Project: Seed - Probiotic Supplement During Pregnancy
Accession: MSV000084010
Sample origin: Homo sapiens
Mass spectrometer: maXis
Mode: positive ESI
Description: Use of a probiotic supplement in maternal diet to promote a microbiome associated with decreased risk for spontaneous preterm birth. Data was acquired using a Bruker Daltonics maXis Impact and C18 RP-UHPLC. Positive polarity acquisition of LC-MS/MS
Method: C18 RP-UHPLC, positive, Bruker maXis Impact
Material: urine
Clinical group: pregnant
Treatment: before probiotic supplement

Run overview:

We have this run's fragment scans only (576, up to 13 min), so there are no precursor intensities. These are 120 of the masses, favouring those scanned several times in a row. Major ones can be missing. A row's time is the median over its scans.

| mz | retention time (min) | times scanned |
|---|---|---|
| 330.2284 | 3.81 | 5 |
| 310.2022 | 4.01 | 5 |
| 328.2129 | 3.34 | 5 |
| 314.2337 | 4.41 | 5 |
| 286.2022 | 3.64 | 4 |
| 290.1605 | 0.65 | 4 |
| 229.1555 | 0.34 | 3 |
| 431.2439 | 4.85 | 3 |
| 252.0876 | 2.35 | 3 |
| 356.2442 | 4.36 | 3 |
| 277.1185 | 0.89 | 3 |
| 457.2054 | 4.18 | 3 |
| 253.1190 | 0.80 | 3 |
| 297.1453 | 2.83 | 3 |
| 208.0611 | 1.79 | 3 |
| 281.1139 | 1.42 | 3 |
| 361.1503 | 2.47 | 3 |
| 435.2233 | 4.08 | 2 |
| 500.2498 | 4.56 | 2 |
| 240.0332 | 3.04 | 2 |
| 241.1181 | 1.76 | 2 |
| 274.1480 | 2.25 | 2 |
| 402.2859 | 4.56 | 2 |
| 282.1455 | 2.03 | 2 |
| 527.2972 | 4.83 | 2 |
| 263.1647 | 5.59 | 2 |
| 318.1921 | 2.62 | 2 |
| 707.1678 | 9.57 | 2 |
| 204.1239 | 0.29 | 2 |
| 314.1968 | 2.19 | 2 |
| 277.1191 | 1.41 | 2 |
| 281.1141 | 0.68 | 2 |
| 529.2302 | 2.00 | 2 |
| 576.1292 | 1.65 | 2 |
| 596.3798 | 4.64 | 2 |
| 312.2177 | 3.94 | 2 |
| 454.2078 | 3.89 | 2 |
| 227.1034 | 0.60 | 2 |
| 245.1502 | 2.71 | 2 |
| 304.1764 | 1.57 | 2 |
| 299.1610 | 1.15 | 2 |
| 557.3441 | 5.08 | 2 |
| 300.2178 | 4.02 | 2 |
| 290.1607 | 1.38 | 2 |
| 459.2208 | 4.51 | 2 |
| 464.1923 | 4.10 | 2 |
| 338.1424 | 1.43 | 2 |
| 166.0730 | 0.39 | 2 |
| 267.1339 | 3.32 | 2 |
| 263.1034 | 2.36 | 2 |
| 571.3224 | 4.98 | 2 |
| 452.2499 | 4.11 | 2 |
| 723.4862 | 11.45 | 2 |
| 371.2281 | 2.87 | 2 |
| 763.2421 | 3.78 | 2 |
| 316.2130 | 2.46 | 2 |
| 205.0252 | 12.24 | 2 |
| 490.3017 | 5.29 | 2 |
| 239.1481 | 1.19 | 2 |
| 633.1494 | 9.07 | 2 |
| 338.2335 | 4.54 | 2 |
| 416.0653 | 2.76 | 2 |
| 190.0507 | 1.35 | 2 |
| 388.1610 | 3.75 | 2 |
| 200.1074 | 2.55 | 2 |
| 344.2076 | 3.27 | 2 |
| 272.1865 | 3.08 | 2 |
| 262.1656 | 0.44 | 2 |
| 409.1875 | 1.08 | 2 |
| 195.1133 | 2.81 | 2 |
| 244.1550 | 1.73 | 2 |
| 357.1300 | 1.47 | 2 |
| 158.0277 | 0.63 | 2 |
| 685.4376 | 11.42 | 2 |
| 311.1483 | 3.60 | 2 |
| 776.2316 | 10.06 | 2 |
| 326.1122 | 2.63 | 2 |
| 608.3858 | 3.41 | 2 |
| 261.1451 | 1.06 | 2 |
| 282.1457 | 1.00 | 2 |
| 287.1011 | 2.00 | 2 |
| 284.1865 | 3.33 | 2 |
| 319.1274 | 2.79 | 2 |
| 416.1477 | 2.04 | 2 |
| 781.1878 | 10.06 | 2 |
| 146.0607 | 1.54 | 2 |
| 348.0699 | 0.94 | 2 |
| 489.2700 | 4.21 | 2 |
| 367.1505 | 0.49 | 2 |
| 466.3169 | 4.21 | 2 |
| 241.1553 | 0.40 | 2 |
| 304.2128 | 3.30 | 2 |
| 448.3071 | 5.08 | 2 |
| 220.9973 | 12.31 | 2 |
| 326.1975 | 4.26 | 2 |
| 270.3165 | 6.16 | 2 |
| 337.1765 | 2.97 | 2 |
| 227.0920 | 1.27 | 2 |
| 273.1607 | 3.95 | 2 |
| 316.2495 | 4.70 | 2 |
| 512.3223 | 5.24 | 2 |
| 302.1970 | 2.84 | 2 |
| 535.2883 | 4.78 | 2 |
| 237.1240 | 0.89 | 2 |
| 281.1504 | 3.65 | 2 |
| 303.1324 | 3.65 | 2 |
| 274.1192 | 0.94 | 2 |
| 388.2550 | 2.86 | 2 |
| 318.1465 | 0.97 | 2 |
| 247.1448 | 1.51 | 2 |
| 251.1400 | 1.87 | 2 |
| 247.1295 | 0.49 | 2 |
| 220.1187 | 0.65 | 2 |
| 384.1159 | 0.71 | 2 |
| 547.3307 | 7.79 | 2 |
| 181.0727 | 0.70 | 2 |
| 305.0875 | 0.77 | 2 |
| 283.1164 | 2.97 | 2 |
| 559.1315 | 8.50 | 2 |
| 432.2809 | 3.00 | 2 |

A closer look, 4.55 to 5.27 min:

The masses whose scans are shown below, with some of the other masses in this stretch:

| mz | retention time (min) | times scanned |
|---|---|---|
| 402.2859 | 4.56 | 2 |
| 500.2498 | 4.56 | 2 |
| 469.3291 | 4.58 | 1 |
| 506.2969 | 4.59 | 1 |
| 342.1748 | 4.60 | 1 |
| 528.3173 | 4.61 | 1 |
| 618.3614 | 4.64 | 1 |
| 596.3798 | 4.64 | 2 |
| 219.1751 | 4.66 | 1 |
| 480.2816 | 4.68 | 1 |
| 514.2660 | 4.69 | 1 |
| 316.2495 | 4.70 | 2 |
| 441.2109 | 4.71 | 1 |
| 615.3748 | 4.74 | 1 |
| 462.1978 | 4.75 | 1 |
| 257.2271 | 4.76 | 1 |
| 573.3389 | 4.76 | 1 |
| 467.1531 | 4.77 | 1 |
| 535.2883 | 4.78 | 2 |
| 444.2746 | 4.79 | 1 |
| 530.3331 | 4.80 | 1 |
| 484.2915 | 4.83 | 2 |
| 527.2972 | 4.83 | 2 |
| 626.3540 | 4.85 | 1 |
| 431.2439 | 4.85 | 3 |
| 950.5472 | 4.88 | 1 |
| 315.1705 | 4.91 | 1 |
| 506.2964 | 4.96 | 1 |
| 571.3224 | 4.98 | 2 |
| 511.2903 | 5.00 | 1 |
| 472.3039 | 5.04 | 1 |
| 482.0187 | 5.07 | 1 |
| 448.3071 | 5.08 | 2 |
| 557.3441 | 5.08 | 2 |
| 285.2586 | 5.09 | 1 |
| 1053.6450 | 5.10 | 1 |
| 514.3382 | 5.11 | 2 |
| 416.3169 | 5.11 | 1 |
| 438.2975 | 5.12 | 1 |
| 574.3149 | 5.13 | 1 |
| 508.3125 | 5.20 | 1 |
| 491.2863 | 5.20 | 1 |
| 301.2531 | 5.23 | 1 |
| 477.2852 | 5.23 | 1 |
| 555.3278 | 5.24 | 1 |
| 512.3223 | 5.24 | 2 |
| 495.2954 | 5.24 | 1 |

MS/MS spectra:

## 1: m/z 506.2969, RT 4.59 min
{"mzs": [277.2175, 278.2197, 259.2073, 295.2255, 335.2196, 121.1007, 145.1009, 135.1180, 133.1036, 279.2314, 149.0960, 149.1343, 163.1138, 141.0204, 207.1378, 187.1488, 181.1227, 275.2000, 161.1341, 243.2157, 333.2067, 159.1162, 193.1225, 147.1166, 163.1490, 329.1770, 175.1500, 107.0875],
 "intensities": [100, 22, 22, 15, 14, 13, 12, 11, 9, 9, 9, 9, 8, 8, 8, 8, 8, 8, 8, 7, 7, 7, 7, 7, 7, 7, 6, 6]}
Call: Ion formula probably C24H44NO10+. This ion alone may not settle the call.

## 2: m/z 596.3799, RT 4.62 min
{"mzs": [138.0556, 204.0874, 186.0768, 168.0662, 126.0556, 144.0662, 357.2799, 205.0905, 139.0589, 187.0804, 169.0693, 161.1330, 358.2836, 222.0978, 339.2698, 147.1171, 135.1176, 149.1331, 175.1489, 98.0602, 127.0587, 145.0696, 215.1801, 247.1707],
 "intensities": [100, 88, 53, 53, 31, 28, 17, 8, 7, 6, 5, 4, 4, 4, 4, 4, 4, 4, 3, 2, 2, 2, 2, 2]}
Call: Fragment formulas: 204.0874 C8H14NO5+, 186.0768 C8H12NO4+, 168.0662 C8H10NO3+, 144.0662 C6H10NO3+, 138.0556 C7H8NO2+, 126.0556 C6H8NO2+. [M+H]+ of C32H53NO9; a weak lead is CC(=O)NC1C(OC2CC3C4CCC(C(C)CCC(=O)O)C4(C)CCC3C3(C)CCC(O)CC23)OC(CO)C(O)C1O or something close to it. Likely class: Steroids and steroid derivatives.
Candidates for C32H53NO9 [M+H]+, with the chance of each: 0.11 CC(=O)NC1C(OC2CC3C4CCC(C(C)CCC(=O)O)C4(C)CCC3C3(C)CCC(O)CC23)OC(CO)C(O)C1O; 0.08 CC(=O)NC1C(OC2CCC3(C)C(C2)CC(O)C2C3CCC3(C)C(C(C)CCC(=O)O)CCC23)OC(CO)C(O)C1O; 0.05 CC(=O)NC1C(OC2CC3CC(O)CCC3(C)C3CCC4(C)C(C(C)CCC(=O)O)CCC4C23)OC(CO)C(O)C1O; 0.05 CC(=O)NC1C(OC2CCC3(C)C(CCC4C3CC(O)C3(C)C(C(C)CCC(=O)O)CCC43)C2)OC(CO)C(O)C1O; 0.04 CC(=O)NC1C(OC2CCC3(C)C(C2)C(O)CC2C4CCC(C(C)CCC(=O)O)C4(C)CCC23)OC(CO)C(O)C1O; 0.67 something else

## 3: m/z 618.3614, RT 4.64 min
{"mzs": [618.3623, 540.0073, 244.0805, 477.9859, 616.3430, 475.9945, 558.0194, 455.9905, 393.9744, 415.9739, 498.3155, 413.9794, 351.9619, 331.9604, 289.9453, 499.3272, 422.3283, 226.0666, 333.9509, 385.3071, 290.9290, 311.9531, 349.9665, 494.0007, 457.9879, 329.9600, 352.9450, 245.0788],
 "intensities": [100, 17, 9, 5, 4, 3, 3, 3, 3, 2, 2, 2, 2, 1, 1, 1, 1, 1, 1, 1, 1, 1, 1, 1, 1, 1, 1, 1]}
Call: Elutes with scan 2, and the two masses fit one molecule, C32H53NO9, as [M+H]+ there and [M+Na]+ here. So this ion is probably C32H53NNaO9+.

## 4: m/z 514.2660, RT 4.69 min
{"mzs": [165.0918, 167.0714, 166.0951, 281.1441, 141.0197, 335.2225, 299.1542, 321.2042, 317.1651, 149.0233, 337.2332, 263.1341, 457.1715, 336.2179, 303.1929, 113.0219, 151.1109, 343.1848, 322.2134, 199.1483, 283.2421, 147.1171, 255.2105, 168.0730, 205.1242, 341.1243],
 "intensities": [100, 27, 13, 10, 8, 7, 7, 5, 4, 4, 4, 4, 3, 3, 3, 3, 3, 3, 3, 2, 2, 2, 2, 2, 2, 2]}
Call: Ion C25H40NO10+, likely [M+NH4]+ of C25H36O10; structure open. This scan alone may not settle the call.
Candidates for C25H36O10 [M+NH4]+, with the chance of each: 0.22 alpha-CMBHC glucuronide, Cc1c(C)c2c(c(C)c1OC1OC(C(=O)O)C(O)C(O)C1O)CCC(C)(CCCC(C)C(=O)O)O2; 0.78 something else

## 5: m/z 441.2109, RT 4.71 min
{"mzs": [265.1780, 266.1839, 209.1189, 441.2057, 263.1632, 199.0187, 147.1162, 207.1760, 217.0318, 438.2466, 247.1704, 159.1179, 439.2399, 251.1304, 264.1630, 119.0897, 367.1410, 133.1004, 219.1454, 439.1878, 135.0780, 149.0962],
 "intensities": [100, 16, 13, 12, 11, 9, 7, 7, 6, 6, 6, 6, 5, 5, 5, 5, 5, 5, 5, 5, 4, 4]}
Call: Neutral losses: C6H8O6 to 265.1780. Peaks explained: 265.1780 C14H26NaO3+, 263.1632 C14H24NaO3+, 247.1704 C16H23O2+, 217.0318 C6H10NaO7+, 209.1189 C12H17O3+, 207.1760 C14H23O+. Ion formula probably C20H34NaO9+.

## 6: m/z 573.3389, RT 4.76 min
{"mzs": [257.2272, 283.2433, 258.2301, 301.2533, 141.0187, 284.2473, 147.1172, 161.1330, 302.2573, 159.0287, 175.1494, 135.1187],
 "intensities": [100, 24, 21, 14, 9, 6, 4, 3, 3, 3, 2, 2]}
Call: Formula candidates: C28H49N2O10+ 0.16. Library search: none.

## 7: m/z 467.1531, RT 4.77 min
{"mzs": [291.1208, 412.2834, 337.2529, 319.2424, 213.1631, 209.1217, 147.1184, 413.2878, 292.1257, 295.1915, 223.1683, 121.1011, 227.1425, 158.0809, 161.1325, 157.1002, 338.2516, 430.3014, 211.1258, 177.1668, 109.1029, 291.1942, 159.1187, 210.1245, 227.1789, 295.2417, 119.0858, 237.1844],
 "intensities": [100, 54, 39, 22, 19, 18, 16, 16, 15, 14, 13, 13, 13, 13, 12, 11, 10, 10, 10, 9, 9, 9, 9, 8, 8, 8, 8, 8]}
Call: Neutral losses: C6H8O6 to 291.1208. Peaks explained: 295.1915 C17H27O4+, 291.1208 C14H20NaO5+, 223.1683 C12H24NaO2+. Ion C20H28NaO11+, likely [M+Na]+ of C20H28O11; structure open.

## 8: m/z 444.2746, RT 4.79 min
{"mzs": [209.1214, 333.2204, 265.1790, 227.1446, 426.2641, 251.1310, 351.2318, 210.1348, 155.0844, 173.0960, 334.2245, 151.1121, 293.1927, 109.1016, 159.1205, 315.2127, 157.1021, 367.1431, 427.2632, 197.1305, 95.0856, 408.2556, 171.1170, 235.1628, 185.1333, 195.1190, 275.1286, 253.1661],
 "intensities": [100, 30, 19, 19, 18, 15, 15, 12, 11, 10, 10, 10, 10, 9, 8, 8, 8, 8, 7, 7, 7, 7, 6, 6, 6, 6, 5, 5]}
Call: Neutral losses: H2O to 426.2641. Ion formula probably C26H38NO5+.

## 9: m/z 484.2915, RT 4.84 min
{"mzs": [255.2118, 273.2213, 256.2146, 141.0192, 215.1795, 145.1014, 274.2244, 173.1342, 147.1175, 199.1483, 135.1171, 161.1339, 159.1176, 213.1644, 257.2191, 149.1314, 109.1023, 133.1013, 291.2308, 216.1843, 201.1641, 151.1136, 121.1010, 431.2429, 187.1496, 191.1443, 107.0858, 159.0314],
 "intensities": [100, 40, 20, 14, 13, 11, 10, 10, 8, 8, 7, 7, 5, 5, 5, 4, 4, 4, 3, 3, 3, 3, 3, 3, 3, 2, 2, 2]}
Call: Assigned product ions: 273.2213 C19H29O+, 255.2118 C19H27+, 215.1795 C16H23+, 141.0192 C6H5O4+. Likely Androsterone glucuronide, CC12CCC3C(CCC4CC(OC5OC(C(=O)O)C(O)C(O)C5O)CCC43C)C1CCC2=O or a close isomer (C25H38O8, [M+NH4]+). Likely class: Steroids and steroid derivatives.

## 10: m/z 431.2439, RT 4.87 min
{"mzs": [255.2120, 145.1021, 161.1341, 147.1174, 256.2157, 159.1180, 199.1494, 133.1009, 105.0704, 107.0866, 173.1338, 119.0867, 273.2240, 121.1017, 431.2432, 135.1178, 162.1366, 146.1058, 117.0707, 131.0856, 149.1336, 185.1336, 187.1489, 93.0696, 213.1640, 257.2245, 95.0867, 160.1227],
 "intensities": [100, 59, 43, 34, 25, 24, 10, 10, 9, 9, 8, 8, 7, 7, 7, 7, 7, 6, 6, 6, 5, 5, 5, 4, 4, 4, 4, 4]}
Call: Appears at about the same time as scan 9, and the two masses fit one molecule, C25H38O8, as [M+NH4]+ there and [M+H-2H2O]+ here. Neutral losses: C6H8O6 to 255.2120. Assigned ions: 255.2120 C19H27+, 161.1341 C12H17+, 147.1174 C11H15+, 145.1021 C11H13+. Likely Androsterone glucuronide, CC12CCC3C(CCC4CC(OC5OC(C(=O)O)C(O)C(O)C5O)CCC43C)C1CCC2=O or a close isomer (C25H38O8, [M+H-2H2O]+). Likely class: Steroids and steroid derivatives.

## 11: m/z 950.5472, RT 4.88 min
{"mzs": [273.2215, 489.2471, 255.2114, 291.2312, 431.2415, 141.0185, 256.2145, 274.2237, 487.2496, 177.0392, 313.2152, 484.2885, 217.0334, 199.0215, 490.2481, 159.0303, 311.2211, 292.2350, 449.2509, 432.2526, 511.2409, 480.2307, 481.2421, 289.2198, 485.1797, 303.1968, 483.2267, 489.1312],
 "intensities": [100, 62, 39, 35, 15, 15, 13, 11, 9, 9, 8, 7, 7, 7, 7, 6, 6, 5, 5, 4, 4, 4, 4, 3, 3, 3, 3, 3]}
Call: Appears at about the same time as scan 9, and the two masses fit one molecule, C25H38O8, as [M+NH4]+ there and [2M+NH4]+ here. Likely Androsterone glucuronide, CC12CCC3C(CCC4CC(OC5OC(C(=O)O)C(O)C(O)C5O)CCC43C)C1CCC2=O or a close isomer (C25H38O8, [2M+NH4]+). This ion alone may not settle the call.

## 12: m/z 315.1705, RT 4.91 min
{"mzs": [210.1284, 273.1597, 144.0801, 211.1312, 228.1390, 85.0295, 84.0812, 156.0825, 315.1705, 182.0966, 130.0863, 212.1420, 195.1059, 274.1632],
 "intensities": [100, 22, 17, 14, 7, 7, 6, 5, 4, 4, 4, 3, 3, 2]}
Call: Neutral losses: C2H2O to 273.1597. Fragments: 273.1597 C16H21N2O2+, 228.1390 C15H18NO+, 210.1284 C15H16N+, 182.0966 C13H12N+, 85.0295 C4H5O2+, 84.0812 C5H10N+. Ion formula probably C18H23N2O3+.

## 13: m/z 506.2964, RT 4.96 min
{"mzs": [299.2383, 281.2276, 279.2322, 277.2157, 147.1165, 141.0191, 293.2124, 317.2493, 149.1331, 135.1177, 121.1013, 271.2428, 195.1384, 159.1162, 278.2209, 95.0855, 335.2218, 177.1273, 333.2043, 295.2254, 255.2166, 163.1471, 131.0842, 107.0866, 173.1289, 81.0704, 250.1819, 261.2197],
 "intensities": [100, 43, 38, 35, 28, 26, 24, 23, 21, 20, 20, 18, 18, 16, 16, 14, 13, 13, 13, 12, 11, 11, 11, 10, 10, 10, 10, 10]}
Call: Assigned ions: 299.2383 C21H31O+, 281.2276 C21H29+, 279.2322 C18H31O2+, 147.1165 C11H15+. Ion formula probably C24H44NO10+.

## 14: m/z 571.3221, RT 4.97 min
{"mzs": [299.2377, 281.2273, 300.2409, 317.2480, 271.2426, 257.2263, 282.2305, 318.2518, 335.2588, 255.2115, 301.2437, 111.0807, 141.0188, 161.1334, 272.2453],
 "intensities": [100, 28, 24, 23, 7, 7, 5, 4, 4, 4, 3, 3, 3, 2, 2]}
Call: Formula candidates: C32H47N2O5S+ 0.12. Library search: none.

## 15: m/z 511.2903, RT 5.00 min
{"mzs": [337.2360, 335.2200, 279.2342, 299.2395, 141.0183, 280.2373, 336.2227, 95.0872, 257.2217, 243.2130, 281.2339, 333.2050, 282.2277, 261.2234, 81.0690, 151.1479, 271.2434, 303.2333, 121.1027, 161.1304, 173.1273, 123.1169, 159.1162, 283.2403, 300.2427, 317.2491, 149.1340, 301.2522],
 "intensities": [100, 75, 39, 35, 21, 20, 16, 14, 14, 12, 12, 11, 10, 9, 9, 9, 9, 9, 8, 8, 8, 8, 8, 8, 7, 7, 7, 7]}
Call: Ion formula probably C27H43O9+. This scan alone may not settle the call.

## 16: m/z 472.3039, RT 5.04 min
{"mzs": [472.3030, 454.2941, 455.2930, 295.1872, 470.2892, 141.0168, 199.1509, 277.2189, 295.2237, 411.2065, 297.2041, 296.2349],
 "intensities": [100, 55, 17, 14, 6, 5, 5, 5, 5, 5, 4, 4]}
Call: Neutral losses: H2O to 454.2941. Likely Glycoursodeoxycholic acid, CC(CCC(=O)NCC(=O)O)C1CCC2C3C(O)CC4CC(O)CCC4(C)C3CCC12C or a close isomer (C26H43NO5, [M+Na]+). Likely class: Steroids and steroid derivatives. This scan alone may not settle the call.
Candidates for C26H43NO5 [M+Na]+, with the chance of each: 0.20 Glycoursodeoxycholic acid, CC(CCC(=O)NCC(=O)O)C1CCC2C3C(O)CC4CC(O)CCC4(C)C3CCC12C; 0.06 Glycohyodeoxycholic acid, CC(CCC(=O)NCC(=O)O)C1CCC2C3CC(O)C4CC(O)CCC4(C)C3CCC12C; 0.06 glycodeoxycholic acid, CC(CCC(=O)NCC(=O)O)C1CCC2C3CCC4CC(O)CCC4(C)C3CC(O)C12C; 0.68 something else

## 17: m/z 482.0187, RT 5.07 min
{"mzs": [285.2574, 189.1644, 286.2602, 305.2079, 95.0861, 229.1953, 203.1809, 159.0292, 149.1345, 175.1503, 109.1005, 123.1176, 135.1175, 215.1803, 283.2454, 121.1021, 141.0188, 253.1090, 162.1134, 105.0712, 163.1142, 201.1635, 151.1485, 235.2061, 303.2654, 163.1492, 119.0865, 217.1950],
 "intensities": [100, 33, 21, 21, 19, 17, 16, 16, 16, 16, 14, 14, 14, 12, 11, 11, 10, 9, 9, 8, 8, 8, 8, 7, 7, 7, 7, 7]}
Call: By mass alone: 162.1134 C7H16NO3+, 135.1175 C10H15+, 123.1176 C9H15+, 121.1021 C9H13+, 95.0861 C7H11+. Formula: undetermined. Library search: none.

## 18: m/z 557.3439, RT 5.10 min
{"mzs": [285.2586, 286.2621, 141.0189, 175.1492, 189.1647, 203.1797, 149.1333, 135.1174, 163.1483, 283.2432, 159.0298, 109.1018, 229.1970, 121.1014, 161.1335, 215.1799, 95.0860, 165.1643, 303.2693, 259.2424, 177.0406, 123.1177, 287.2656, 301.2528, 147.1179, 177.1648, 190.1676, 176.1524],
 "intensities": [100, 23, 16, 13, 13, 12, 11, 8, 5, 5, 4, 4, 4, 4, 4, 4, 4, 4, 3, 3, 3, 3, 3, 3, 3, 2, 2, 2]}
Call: Assigned product ions: 285.2586 C21H33+, 203.1797 C15H23+, 189.1647 C14H21+, 175.1492 C13H19+, 149.1333 C11H17+, 141.0189 C6H5O4+. Ion C28H49N2O9+, likely [M+NH4]+ of C28H45NO9; structure open. Likely class: Steroids and steroid derivatives.
Candidates for C28H45NO9 [M+NH4]+, with the chance of each: 0.07 CC(OC1OC(C(=O)O)C(O)C(O)C1O)C1CCC2C3CCC4CC(OC(N)=O)CCC4(C)C3CCC12C (in silico); 0.03 CC(OC(N)=O)C1CCC2C3CCC4CC(OC5OC(C(=O)O)C(O)C(O)C5O)CCC4(C)C3CCC12C (in silico); 0.90 something else

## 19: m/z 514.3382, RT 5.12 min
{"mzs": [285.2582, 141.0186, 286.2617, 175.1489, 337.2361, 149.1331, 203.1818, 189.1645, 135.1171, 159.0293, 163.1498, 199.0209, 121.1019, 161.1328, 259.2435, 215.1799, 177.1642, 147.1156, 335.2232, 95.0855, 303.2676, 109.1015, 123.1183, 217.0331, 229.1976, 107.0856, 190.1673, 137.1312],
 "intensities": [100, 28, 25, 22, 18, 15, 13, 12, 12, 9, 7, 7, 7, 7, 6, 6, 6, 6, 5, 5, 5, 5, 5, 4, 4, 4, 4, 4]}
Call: Assigned product ions: 285.2582 C21H33+, 189.1645 C14H21+, 175.1489 C13H19+, 149.1331 C11H17+, 141.0186 C6H5O4+, 135.1171 C10H15+. [M+NH4]+ of C27H44O8; a weak lead is Pregnanediol glucuronide, CC(O)C1CCC2C3CCC4CC(OC5OC(C(=O)O)C(O)C(O)C5O)CCC4(C)C3CCC12C or something close to it. Likely class: Steroids and steroid derivatives.

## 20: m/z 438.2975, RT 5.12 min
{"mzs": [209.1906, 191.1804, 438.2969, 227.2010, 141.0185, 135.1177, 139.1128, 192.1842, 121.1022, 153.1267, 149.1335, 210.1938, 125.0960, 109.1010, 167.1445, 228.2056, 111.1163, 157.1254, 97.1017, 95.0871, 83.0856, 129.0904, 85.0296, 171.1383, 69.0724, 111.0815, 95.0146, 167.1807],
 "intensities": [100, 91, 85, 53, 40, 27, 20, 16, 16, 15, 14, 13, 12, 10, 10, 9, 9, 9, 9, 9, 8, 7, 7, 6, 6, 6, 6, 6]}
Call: Ion formula probably C26H41NNaO3+. This ion alone may not settle the call.

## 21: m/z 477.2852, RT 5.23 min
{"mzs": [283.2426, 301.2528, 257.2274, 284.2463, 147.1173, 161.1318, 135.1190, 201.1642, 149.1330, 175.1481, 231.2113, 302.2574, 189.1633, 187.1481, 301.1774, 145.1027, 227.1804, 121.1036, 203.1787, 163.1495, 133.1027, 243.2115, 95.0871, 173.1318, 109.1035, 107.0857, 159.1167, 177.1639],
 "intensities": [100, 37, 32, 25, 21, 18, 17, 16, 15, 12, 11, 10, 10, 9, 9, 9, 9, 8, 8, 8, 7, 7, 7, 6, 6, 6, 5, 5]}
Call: Neutral losses: C6H8O6 to 301.2528. Assigned ions: 301.2528 C21H33O+, 283.2426 C21H31+. Ion formula probably C27H41O7+. Likely class: Steroids and steroid derivatives.

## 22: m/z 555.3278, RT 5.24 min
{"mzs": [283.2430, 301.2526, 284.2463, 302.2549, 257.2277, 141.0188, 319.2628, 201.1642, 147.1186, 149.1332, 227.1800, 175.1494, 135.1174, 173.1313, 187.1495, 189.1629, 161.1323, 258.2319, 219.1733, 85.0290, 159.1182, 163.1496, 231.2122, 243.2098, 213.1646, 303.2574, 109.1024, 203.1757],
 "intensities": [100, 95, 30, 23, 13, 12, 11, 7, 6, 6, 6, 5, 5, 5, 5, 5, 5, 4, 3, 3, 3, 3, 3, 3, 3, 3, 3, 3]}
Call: Fragment formulas: 319.2628 C21H35O2+, 301.2526 C21H33O+, 283.2430 C21H31+, 257.2277 C19H29+, 201.1642 C15H21+, 141.0188 C6H5O4+. Ion C28H47N2O9+, likely [M+NH4]+ of C28H43NO9; structure open.
Candidates for C28H43NO9 [M+NH4]+, with the chance of each: 0.13 CC(=O)C1CCC2C3CCC4CC(OC(=O)NC5OC(C(=O)O)C(O)C(O)C5O)CCC4(C)C3CCC12C (in silico); 0.87 something else

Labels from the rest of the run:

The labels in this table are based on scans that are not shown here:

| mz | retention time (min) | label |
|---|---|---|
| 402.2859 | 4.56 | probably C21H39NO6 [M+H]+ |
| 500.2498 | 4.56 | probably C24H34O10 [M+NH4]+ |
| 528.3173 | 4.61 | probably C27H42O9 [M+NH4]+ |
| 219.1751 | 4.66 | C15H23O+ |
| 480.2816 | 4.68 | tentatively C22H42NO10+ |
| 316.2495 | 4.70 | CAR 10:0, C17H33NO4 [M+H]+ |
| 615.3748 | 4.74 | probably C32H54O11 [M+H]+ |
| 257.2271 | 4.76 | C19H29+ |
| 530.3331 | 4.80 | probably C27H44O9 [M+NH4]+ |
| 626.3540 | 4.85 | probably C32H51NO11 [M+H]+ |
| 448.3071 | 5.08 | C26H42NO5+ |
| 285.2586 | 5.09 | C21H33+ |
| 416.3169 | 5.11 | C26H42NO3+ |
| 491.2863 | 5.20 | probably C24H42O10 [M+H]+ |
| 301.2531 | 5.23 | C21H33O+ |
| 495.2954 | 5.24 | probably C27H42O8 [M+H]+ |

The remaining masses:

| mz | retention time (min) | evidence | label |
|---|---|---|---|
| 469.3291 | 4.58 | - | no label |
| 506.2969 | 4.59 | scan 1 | tentatively C24H44NO10+ |
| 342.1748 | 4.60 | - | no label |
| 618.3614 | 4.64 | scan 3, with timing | probably [M+Na]+ of the molecule that gives 596.3798 (C32H53NO9) |
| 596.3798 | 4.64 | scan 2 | tentatively CC(=O)NC1C(OC2CC3C4CCC(C(C)CCC(=O)O)C4(C)CCC3C3(C)CCC(O)CC23)OC(CO)C(O)C1O or an isomer, C32H53NO9 [M+H]+ |
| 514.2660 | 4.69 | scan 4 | probably C25H36O10 [M+NH4]+ |
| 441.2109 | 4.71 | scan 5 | tentatively C20H34NaO9+ |
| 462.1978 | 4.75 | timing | probably [M+NH4]+ of the molecule that gives 467.1531 (C20H28O11) |
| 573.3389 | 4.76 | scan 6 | no label |
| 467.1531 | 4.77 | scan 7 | probably C20H28O11 [M+Na]+ |
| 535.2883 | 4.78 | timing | probably [M+Na]+ of the molecule that gives 530.3331 (C27H44O9) |
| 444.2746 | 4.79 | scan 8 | tentatively C26H38NO5+ |
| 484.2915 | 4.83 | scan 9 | likely Androsterone glucuronide or an isomer, C25H38O8 [M+NH4]+ |
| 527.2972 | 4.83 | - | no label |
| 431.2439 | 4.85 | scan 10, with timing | probably [M+H-2H2O]+ of the molecule that gives 484.2915 (likely Androsterone glucuronide or an isomer) |
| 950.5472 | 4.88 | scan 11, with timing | probably [2M+NH4]+ of the molecule that gives 484.2915 (likely Androsterone glucuronide or an isomer) |
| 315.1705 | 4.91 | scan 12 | tentatively C18H23N2O3+ |
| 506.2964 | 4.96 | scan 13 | tentatively C24H44NO10+ |
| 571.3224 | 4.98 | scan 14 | no label |
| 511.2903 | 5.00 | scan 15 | tentatively C27H43O9+ |
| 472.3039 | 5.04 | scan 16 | likely Glycoursodeoxycholic acid or an isomer, C26H43NO5 [M+Na]+ |
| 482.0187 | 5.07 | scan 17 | no label |
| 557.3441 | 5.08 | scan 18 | probably C28H45NO9 [M+NH4]+ |
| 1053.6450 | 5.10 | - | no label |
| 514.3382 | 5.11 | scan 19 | tentatively Pregnanediol glucuronide or an isomer, C27H44O8 [M+NH4]+ |
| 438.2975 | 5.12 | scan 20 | tentatively C26H41NNaO3+ |
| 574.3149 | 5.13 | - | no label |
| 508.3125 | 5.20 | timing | probably [M+NH4]+ of the molecule that gives 491.2863 (C24H42O10) |
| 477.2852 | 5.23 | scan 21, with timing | probably [M+H-H2O]+ of the molecule that gives 495.2954 (C27H42O8) |
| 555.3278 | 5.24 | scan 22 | probably C28H43NO9 [M+NH4]+ |
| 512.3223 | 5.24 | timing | probably [M+NH4]+ of the molecule that gives 495.2954 (C27H42O8) |

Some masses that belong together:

- At 4.64 min, 2 masses probably come from one molecule, tentatively CC(=O)NC1C(OC2CC3C4CCC(C(C)CCC(=O)O)C4(C)CCC3C3(C)CCC(O)CC23)OC(CO)C(O)C1O or an isomer (C32H53NO9): 596.3798 [M+H]+ and 618.3614 [M+Na]+.
- At 4.77 min, 2 masses probably come from one molecule, C20H28O11: 467.1531 [M+Na]+ and 462.1978 [M+NH4]+.
- At 4.80 min, 2 masses probably come from one molecule, C27H44O9: 530.3331 [M+NH4]+ and 535.2883 [M+Na]+.
- At 4.83 min, 3 masses probably come from one molecule, likely Androsterone glucuronide or an isomer (C25H38O8): 484.2915 [M+NH4]+, 431.2439 [M+H-2H2O]+ and 950.5472 [2M+NH4]+.
- At 5.20 min, 2 masses probably come from one molecule, C24H42O10: 491.2863 [M+H]+ and 508.3125 [M+NH4]+.
- At 5.24 min, 3 masses probably come from one molecule, C27H42O8: 495.2954 [M+H]+, 512.3223 [M+NH4]+ and 477.2852 [M+H-H2O]+.